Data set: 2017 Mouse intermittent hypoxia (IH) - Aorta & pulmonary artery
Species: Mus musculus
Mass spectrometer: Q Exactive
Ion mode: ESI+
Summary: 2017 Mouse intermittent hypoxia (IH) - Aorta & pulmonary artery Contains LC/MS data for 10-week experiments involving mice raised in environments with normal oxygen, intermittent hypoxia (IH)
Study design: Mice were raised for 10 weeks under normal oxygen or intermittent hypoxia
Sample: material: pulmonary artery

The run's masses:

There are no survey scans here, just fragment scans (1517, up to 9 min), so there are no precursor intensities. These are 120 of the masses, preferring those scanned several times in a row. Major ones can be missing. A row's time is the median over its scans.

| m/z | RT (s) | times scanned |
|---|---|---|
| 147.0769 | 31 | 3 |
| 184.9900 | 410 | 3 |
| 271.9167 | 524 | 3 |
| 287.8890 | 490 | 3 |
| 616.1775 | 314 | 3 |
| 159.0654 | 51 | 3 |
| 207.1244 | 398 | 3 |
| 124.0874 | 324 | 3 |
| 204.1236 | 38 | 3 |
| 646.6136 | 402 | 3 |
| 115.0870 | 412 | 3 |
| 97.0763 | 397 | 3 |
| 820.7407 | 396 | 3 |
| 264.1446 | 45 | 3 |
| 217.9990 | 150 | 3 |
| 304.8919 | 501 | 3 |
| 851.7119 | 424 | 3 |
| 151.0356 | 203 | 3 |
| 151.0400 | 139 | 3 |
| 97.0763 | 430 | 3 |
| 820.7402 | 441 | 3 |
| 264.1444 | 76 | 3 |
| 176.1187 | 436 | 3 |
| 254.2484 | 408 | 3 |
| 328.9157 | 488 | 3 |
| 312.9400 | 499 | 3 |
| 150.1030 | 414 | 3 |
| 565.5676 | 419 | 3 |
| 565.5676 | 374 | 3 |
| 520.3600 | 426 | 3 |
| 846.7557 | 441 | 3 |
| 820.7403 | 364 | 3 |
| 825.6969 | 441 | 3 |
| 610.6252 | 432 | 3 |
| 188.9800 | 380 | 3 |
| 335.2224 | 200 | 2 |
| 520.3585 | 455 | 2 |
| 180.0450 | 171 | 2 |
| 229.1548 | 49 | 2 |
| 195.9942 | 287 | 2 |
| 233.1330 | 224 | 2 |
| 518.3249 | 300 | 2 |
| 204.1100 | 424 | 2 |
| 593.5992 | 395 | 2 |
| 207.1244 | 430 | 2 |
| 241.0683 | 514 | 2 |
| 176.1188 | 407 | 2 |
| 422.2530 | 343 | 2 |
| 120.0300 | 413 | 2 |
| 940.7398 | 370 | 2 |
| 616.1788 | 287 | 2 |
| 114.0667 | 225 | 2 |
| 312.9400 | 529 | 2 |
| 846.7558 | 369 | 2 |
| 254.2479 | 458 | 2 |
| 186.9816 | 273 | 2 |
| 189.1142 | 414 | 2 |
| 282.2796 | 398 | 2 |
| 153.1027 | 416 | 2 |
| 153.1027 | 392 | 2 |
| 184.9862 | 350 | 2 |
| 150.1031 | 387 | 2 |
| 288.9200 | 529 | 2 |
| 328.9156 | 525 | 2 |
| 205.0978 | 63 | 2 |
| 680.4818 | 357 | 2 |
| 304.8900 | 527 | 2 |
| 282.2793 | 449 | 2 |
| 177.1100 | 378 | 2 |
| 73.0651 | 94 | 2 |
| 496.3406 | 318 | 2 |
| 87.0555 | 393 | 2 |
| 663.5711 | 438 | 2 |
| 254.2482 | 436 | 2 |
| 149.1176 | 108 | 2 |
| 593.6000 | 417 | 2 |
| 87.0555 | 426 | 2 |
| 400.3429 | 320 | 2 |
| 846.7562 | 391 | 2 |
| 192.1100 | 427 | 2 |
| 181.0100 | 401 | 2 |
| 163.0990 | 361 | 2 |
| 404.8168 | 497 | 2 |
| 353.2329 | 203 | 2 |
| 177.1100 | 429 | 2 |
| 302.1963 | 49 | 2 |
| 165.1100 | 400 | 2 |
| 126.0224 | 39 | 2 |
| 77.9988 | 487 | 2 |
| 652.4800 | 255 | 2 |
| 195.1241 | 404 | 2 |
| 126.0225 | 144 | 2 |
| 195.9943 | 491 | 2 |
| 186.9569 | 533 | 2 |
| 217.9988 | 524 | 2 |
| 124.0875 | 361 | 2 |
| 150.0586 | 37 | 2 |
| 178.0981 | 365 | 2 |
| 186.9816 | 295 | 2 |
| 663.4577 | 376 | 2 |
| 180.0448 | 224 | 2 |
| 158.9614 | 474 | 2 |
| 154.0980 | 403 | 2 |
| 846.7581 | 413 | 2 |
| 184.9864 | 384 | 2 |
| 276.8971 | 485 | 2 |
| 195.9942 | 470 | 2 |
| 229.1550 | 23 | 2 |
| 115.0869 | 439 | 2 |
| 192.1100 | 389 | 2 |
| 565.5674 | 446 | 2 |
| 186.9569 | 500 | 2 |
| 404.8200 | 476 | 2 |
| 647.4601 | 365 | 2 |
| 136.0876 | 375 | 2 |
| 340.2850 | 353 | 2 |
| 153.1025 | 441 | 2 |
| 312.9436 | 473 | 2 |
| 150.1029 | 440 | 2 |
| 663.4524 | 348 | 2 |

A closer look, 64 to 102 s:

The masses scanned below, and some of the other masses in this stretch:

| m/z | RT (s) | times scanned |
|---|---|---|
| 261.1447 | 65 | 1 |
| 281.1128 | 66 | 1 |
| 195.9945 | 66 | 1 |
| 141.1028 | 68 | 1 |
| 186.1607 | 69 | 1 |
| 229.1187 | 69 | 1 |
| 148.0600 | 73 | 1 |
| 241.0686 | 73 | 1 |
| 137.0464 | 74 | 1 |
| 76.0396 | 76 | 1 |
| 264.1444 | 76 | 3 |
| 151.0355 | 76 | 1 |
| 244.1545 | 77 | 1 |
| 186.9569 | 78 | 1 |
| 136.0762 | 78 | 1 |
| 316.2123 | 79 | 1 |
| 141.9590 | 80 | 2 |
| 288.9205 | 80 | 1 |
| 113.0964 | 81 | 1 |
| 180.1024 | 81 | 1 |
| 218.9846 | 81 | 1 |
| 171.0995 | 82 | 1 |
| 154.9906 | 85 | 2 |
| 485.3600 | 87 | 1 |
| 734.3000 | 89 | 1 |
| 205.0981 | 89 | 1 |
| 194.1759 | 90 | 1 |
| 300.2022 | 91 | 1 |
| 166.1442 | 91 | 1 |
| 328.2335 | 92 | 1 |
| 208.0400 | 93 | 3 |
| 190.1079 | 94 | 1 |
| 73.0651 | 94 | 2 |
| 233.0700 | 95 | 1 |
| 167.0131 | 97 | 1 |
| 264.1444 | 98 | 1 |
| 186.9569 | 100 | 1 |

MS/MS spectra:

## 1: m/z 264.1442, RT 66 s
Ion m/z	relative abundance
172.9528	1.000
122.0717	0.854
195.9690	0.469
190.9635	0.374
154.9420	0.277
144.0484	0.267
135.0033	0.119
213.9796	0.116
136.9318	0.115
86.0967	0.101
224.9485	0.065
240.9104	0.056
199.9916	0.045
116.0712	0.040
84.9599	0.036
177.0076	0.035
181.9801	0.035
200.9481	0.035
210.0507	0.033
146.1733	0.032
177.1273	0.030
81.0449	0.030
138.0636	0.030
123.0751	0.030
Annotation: By mass alone: 122.0717 C6H8N3+, 86.0967 C5H12N+.

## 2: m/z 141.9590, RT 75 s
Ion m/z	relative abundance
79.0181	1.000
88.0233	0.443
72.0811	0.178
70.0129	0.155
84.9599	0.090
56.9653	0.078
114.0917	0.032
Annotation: Not annotated.

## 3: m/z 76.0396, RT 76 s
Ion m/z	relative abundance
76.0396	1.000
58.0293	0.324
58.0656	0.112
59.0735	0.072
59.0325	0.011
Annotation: Tentative composition C2H6NO2+.
Peak formulas, by exact mass:
58.0293: C2H4NO+ (loss of H2O)
76.0396: C2H6NO2+ precursor
Possible structures for C2H5NO2 [M+H]+ (probability):
Glycine, NCC(=O)O: 0.18
2-hydroxyacetamide, NC(=O)CO: 0.10
2-aminooxiran-2-ol, NC1(O)CO1: 0.05
3-aminooxiran-2-ol, NC1OC1O: 0.04
Acetohydroxamic acid, CC(=O)NO: 0.04
something else: 0.59

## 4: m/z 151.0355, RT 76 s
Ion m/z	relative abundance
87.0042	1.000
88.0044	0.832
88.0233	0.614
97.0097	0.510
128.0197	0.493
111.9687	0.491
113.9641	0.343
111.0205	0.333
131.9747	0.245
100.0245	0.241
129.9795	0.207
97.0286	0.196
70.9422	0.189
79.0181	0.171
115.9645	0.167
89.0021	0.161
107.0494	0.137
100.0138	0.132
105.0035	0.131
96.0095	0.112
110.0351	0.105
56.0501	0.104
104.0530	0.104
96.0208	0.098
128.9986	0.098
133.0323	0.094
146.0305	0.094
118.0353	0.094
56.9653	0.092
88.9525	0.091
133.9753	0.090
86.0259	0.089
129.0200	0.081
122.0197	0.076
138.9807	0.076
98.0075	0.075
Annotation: By mass alone: 97.0286 C5H5O2+.

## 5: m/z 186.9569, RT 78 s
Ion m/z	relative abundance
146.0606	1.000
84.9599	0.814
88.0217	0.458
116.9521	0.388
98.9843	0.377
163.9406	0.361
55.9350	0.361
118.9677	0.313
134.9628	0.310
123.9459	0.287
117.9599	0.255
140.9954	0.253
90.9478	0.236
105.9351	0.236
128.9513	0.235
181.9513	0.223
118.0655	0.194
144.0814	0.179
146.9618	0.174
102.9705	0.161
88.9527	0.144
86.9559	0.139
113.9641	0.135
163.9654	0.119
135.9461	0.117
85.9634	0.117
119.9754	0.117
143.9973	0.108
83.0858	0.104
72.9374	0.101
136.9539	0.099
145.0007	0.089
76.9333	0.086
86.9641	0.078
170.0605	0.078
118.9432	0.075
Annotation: Reads as inorganic or metal-containing ion.

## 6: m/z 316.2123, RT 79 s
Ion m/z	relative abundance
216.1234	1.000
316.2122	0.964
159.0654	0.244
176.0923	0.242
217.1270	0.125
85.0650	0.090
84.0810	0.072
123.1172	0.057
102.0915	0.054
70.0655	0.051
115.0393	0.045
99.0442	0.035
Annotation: Tentatively COC(=O)CCC(=O)OCCN1C(C)(C)CC(O)CC1(C)C (C16H29NO5, [M+H]+).
Peak formulas, by exact mass:
70.0655: C4H8N+
84.0810: C5H10N+
85.0650: C5H9O+
102.0915: C5H12NO+
115.0393: C5H7O3+
123.1172: C9H15+ (loss of C7H15NO5)
159.0654: C7H11O4+ (loss of C9H19NO)
176.0923: C7H14NO4+ (loss of C9H16O)
216.1234: C10H18NO4+ (loss of C6H12O)
316.2122: C16H30NO5+ precursor
Possible structures for C16H29NO5 [M+H]+ (probability):
COC(=O)CCC(=O)OCCN1C(C)(C)CC(O)CC1(C)C: 0.64
C=C(CC(=O)OC)OOCCN1C(C)(C)CC(O)CC1(C)C: 0.06
COC(=O)CCC(=O)OCCN1C(C)(C)CCC(O)C1(C)C: 0.03
something else: 0.27

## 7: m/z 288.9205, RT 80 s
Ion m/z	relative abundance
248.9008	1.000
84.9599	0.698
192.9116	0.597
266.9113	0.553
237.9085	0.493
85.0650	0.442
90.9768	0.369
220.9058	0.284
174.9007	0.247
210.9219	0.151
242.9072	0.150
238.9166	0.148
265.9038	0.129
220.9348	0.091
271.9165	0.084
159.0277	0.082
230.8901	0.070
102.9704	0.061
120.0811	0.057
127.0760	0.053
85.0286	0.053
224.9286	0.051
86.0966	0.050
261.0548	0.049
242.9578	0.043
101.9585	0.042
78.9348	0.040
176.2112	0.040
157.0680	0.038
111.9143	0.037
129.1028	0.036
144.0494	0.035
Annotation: Reads as inorganic or metal-containing ion.

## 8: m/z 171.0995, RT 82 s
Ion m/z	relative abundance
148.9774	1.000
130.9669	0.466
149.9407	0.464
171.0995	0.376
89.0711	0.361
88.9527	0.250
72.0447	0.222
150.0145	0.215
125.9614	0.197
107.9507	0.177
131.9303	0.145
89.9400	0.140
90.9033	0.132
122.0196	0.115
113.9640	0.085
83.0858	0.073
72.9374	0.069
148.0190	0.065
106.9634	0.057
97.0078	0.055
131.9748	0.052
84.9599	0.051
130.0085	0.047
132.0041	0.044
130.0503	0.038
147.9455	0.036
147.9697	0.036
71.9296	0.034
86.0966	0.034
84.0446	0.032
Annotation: The ion is C7H16NaO3+. This ion alone may not settle the call. Some main peaks are unassigned, so the spectrum may be mixed.

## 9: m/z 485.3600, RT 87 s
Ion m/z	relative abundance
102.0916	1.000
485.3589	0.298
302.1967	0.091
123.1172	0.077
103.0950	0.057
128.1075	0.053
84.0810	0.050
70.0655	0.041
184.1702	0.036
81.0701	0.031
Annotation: [M+H]+ of C26H48N2O6, probably CC1(C)CC(OC(=O)CCC(=O)OC2CC(C)(C)N(CCO)C(C)(C)C2)CC(C)(C)N1CCO. Likely class: Piperidines.
Peak formulas, by exact mass:
70.0655: C4H8N+
84.0810: C5H10N+ tetrahydropyridinium (piperidine type)
102.0916: C5H12NO+
123.1172: C9H15+
128.1075: C7H14NO+
302.1967: C15H28NO5+ from *OC(=O)CCC(=O)OC1CC(C)(C)N(CCO)C(C)(C)C1
485.3589: C26H49N2O6+ precursor
Possible structures for C26H48N2O6 [M+H]+ (probability):
CC1(C)CC(OC(=O)CCC(=O)OC2CC(C)(C)N(CCO)C(C)(C)C2)CC(C)(C)N1CCO: 0.72
CCON1C(C)(C)CC(OC(=O)CCC(=O)OC2CC(C)(C)N(OCC)C(C)(C)C2)CC1(C)C: 0.04
something else: 0.24

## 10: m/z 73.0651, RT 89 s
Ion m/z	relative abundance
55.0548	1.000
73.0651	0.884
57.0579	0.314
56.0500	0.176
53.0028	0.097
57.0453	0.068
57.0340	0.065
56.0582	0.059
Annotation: Likely formula C4H8O ([M+H]+, ion C4H9O+). Likely class: Organooxygen compounds.
Peak formulas, by exact mass:
55.0548: C4H7+ (loss of H2O)
57.0340: C3H5O+ (loss of CH4)
73.0651: C4H9O+ precursor
Possible structures for C4H8O [M+H]+ (probability):
2-methylpropanal, CC(C)C=O: 0.22
Butanone, CCC(C)=O: 0.11
something else: 0.67

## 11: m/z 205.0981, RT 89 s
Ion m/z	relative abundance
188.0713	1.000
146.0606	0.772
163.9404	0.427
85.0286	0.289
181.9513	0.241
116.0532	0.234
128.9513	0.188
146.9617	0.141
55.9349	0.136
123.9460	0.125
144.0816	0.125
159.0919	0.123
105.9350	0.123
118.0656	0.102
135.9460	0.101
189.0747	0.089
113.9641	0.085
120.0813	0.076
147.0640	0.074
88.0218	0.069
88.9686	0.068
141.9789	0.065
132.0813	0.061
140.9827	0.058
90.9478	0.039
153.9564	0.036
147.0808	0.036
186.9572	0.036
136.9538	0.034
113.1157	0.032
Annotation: Losses from the precursor: NH3 to 188.0713, CH2O2 to 159.0919. By mass alone: 159.0919 C10H11N2+, 144.0816 C10H10N+, 132.0813 C9H10N+, 120.0813 C8H10N+, 118.0656 C8H8N+, 85.0286 C4H5O2+.

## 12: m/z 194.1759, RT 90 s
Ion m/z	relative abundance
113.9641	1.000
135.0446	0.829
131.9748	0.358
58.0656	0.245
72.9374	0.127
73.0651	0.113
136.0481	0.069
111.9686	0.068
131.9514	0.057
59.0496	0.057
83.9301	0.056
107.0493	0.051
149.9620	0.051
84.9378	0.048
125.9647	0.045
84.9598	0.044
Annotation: Tentative composition C9H24NO3+. The call may need more than this one scan. Some main peaks are unassigned, so the spectrum may be mixed.

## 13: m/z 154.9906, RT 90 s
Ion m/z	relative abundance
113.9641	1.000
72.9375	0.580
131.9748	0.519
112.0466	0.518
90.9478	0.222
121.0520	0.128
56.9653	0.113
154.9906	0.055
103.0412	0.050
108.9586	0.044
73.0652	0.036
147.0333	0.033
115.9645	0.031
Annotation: Reads as inorganic or metal-containing ion.

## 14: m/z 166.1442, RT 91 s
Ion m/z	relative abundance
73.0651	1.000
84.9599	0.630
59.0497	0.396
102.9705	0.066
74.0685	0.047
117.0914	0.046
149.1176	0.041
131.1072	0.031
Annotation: Likely formula C7H16O3 ([M+NH4]+, ion C7H20NO3+). Likely class: Organooxygen compounds.
Peak formulas, by exact mass:
59.0497: C3H7O+
73.0651: C4H9O+
117.0914: C6H13O2+
149.1176: C7H17O3+ (loss of NH3)
Possible structures for C7H16O3 [M+NH4]+ (probability):
1-(1-methoxypropan-2-yloxy)propan-2-ol, COCC(C)OCC(C)O: 0.19
2-(2-methoxypropoxy)propan-1-ol, COC(C)COC(C)CO: 0.03
1-(2-methoxypropoxy)propan-2-ol, COC(C)COCC(C)O: 0.03
something else: 0.75

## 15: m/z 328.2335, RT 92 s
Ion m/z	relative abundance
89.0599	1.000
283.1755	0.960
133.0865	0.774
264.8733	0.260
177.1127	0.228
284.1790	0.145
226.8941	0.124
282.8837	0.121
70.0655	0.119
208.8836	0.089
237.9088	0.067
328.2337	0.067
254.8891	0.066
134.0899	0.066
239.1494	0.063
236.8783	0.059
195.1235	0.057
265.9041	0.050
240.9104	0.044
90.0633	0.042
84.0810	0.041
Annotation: Tentative composition C14H34NO7+.
Peak formulas, by exact mass:
89.0599: C4H9O2+
133.0865: C6H13O3+
177.1127: C8H17O4+
195.1235: C8H19O5+ (loss of C6H15NO2)
239.1494: C10H23O6+ (loss of C4H11NO)
283.1755: C12H27O7+ (loss of C2H7N)
328.2337: C14H34NO7+ precursor
Possible structures for C14H30O7 [M+NH4]+ (probability):
CCOCCOCCOCCOCCOCCOCCO: 0.28
CCC(O)COCCOCCOCCOCCOCCO: 0.07
something else: 0.65

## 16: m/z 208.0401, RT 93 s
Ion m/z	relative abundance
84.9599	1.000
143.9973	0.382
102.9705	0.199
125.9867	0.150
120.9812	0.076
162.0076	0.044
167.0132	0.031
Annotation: Reads as calcium adduct ion (CaC7H10N3O2+).

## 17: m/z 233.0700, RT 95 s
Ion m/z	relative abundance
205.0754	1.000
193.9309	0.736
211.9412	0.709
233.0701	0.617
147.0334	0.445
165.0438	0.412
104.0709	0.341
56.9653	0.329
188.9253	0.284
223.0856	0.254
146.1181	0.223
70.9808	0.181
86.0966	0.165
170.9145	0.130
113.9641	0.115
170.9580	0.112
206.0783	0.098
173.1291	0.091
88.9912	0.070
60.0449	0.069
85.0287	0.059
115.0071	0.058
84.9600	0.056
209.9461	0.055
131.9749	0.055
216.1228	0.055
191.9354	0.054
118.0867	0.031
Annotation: Reads as metal adduct ion.

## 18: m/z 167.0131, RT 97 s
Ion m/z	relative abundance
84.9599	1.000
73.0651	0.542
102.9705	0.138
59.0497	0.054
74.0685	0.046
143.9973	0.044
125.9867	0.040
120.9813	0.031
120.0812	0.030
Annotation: Reads as inorganic or metal-containing ion.

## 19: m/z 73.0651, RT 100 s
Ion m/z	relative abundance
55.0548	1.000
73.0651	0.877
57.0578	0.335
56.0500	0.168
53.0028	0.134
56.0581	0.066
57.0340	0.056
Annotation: Likely formula C4H8O ([M+H]+, ion C4H9O+). Likely class: Organooxygen compounds.
Peak formulas, by exact mass:
55.0548: C4H7+ (loss of H2O)
57.0340: C3H5O+ (loss of CH4)
73.0651: C4H9O+ precursor
Possible structures for C4H8O [M+H]+ (probability):
2-methylpropanal, CC(C)C=O: 0.22
Butanone, CCC(C)=O: 0.11
something else: 0.67

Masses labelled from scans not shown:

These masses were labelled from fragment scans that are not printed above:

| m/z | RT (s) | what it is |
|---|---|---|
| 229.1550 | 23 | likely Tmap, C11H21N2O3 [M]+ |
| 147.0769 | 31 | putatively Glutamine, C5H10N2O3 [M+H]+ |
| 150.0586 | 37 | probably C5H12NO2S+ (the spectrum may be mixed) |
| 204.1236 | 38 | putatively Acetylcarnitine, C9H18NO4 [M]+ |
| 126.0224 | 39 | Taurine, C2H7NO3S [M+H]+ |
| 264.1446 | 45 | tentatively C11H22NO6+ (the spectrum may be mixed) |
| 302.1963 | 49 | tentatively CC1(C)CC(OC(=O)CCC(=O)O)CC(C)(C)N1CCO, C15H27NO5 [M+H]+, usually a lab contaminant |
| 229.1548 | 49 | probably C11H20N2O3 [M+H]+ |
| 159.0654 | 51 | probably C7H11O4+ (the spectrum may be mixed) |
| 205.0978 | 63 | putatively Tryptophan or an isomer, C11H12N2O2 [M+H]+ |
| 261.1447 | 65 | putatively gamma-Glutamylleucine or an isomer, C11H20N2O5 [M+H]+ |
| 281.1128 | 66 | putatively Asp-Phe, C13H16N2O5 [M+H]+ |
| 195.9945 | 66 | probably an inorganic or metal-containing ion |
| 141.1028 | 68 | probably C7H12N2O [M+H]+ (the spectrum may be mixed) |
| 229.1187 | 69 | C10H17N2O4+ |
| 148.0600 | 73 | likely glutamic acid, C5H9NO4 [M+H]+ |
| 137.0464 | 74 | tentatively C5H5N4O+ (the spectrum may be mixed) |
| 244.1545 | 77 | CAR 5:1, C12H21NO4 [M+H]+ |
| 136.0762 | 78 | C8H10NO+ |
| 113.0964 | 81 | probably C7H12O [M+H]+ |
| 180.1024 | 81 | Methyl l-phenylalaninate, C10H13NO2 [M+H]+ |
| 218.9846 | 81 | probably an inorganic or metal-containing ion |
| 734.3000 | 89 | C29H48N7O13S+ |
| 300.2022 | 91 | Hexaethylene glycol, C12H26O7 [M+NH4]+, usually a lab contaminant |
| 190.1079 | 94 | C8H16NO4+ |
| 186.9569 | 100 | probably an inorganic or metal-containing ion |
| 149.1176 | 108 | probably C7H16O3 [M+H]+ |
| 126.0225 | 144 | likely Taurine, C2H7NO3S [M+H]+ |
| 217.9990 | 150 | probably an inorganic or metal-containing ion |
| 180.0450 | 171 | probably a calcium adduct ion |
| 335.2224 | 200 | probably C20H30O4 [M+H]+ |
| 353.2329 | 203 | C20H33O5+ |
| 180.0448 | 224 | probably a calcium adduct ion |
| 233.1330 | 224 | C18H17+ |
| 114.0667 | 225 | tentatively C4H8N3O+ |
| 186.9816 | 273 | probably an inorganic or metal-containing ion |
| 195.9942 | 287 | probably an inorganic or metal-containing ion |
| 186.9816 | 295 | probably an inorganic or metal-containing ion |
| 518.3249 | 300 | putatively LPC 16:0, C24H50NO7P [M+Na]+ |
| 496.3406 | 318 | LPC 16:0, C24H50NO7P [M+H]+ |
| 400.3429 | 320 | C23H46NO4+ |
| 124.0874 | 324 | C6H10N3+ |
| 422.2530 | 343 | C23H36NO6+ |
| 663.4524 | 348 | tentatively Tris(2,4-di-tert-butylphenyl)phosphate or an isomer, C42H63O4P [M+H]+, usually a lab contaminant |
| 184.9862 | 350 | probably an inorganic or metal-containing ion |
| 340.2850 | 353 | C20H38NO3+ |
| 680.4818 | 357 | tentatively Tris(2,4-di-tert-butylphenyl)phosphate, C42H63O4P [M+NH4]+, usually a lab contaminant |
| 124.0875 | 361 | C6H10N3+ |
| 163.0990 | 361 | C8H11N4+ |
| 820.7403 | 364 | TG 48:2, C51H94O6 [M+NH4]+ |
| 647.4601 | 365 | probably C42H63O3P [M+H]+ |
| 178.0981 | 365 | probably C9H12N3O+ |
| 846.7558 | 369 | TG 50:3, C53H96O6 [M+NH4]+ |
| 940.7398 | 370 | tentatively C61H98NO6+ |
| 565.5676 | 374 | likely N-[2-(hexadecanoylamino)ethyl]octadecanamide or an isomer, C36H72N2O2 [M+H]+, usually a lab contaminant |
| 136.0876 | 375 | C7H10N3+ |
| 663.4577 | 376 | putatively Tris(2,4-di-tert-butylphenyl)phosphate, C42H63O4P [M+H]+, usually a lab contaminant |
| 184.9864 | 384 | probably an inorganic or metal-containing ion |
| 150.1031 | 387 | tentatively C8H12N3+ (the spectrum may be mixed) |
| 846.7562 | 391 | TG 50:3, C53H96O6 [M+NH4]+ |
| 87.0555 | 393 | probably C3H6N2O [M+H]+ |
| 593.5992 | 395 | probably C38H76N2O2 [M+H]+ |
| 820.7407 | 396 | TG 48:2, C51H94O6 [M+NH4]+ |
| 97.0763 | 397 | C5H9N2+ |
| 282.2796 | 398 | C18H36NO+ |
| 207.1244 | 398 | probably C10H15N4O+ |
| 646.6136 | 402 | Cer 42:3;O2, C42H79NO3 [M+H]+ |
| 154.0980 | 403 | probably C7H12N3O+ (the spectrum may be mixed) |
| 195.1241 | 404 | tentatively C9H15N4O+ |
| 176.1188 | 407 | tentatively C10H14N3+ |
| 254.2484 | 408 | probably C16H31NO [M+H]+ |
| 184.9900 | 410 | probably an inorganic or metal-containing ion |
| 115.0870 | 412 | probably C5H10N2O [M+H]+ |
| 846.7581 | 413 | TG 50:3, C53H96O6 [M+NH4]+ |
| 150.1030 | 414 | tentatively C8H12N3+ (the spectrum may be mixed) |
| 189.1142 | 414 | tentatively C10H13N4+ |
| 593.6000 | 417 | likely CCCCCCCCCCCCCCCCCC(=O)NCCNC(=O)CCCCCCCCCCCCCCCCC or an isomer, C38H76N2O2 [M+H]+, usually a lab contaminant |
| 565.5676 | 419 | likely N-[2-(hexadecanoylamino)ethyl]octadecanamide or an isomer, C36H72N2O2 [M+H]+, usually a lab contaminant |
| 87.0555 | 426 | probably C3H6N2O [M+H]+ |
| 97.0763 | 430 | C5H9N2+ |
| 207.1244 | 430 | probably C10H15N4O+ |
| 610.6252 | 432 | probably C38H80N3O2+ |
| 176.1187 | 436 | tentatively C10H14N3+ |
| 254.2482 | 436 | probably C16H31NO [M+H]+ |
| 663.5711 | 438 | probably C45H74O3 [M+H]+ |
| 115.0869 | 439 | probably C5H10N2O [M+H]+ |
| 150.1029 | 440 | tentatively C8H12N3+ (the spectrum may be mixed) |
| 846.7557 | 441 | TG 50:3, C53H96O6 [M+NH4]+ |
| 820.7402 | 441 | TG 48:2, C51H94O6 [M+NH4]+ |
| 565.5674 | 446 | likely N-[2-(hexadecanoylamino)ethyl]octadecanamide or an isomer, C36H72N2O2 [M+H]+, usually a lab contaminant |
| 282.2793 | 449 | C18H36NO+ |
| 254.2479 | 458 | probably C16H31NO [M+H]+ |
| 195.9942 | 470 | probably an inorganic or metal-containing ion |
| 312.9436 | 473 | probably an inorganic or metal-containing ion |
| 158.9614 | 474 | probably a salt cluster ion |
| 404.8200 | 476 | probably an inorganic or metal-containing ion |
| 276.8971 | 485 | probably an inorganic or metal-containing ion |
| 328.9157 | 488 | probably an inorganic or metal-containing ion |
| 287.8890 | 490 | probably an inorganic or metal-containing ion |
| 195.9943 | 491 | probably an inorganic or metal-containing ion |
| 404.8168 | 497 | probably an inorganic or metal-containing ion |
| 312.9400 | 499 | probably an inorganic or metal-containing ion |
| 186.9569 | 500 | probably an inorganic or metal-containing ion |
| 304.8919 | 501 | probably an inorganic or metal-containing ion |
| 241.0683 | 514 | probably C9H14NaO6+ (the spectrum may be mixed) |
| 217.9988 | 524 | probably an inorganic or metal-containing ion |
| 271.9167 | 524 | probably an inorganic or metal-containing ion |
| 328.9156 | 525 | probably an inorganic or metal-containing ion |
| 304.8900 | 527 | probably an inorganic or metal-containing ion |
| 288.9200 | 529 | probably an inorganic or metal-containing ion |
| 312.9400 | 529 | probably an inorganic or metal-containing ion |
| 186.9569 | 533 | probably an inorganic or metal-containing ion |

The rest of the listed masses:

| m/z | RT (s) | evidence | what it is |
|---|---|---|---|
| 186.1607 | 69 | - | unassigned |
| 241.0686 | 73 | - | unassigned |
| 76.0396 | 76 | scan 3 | tentatively C2H6NO2+ |
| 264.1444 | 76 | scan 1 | unassigned |
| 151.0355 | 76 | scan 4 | unassigned |
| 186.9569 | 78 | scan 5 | probably an inorganic or metal-containing ion |
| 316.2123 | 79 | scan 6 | tentatively COC(=O)CCC(=O)OCCN1C(C)(C)CC(O)CC1(C)C, C16H29NO5 [M+H]+, usually a lab contaminant |
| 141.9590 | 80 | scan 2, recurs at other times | unassigned (perhaps background, or a peak's tail) |
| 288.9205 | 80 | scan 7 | probably an inorganic or metal-containing ion |
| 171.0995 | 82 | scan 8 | probably C7H16NaO3+ (the spectrum may be mixed) |
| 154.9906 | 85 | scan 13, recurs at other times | probably an inorganic or metal-containing ion (perhaps background, or a peak's tail) |
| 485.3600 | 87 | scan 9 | likely CC1(C)CC(OC(=O)CCC(=O)OC2CC(C)(C)N(CCO)C(C)(C)C2)CC(C)(C)N1CCO, C26H48N2O6 [M+H]+, usually a lab contaminant |
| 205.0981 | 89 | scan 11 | unassigned |
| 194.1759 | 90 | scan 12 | tentatively C9H24NO3+ (the spectrum may be mixed) |
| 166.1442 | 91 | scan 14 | probably C7H16O3 [M+NH4]+ |
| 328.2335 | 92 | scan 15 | tentatively C14H34NO7+ |
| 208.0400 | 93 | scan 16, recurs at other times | probably a calcium adduct ion (perhaps background, or a peak's tail) |
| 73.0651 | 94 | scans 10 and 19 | probably C4H8O [M+H]+ |
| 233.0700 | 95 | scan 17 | probably a metal adduct ion |
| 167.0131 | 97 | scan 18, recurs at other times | probably an inorganic or metal-containing ion (perhaps background, or a peak's tail) |
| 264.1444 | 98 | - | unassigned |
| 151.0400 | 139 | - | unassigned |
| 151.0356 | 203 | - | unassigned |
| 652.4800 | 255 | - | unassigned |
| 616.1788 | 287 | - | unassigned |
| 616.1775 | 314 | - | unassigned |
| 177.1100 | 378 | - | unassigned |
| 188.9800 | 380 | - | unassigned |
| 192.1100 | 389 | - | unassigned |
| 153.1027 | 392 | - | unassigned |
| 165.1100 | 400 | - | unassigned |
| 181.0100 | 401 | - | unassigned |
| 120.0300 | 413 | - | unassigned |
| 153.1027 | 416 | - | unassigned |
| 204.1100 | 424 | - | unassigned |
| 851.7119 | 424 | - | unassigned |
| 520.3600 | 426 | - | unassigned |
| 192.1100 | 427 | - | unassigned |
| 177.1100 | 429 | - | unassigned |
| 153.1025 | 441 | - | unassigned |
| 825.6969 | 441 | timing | probably [M+Na]+ of the molecule that gives 820.7402 (TG 48:2) |
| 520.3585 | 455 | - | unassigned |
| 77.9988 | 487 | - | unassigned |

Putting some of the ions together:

- At 441 s, 2 masses probably come from one molecule, TG 48:2 (C51H94O6): 820.7402 [M+NH4]+ and 825.6969 [M+Na]+.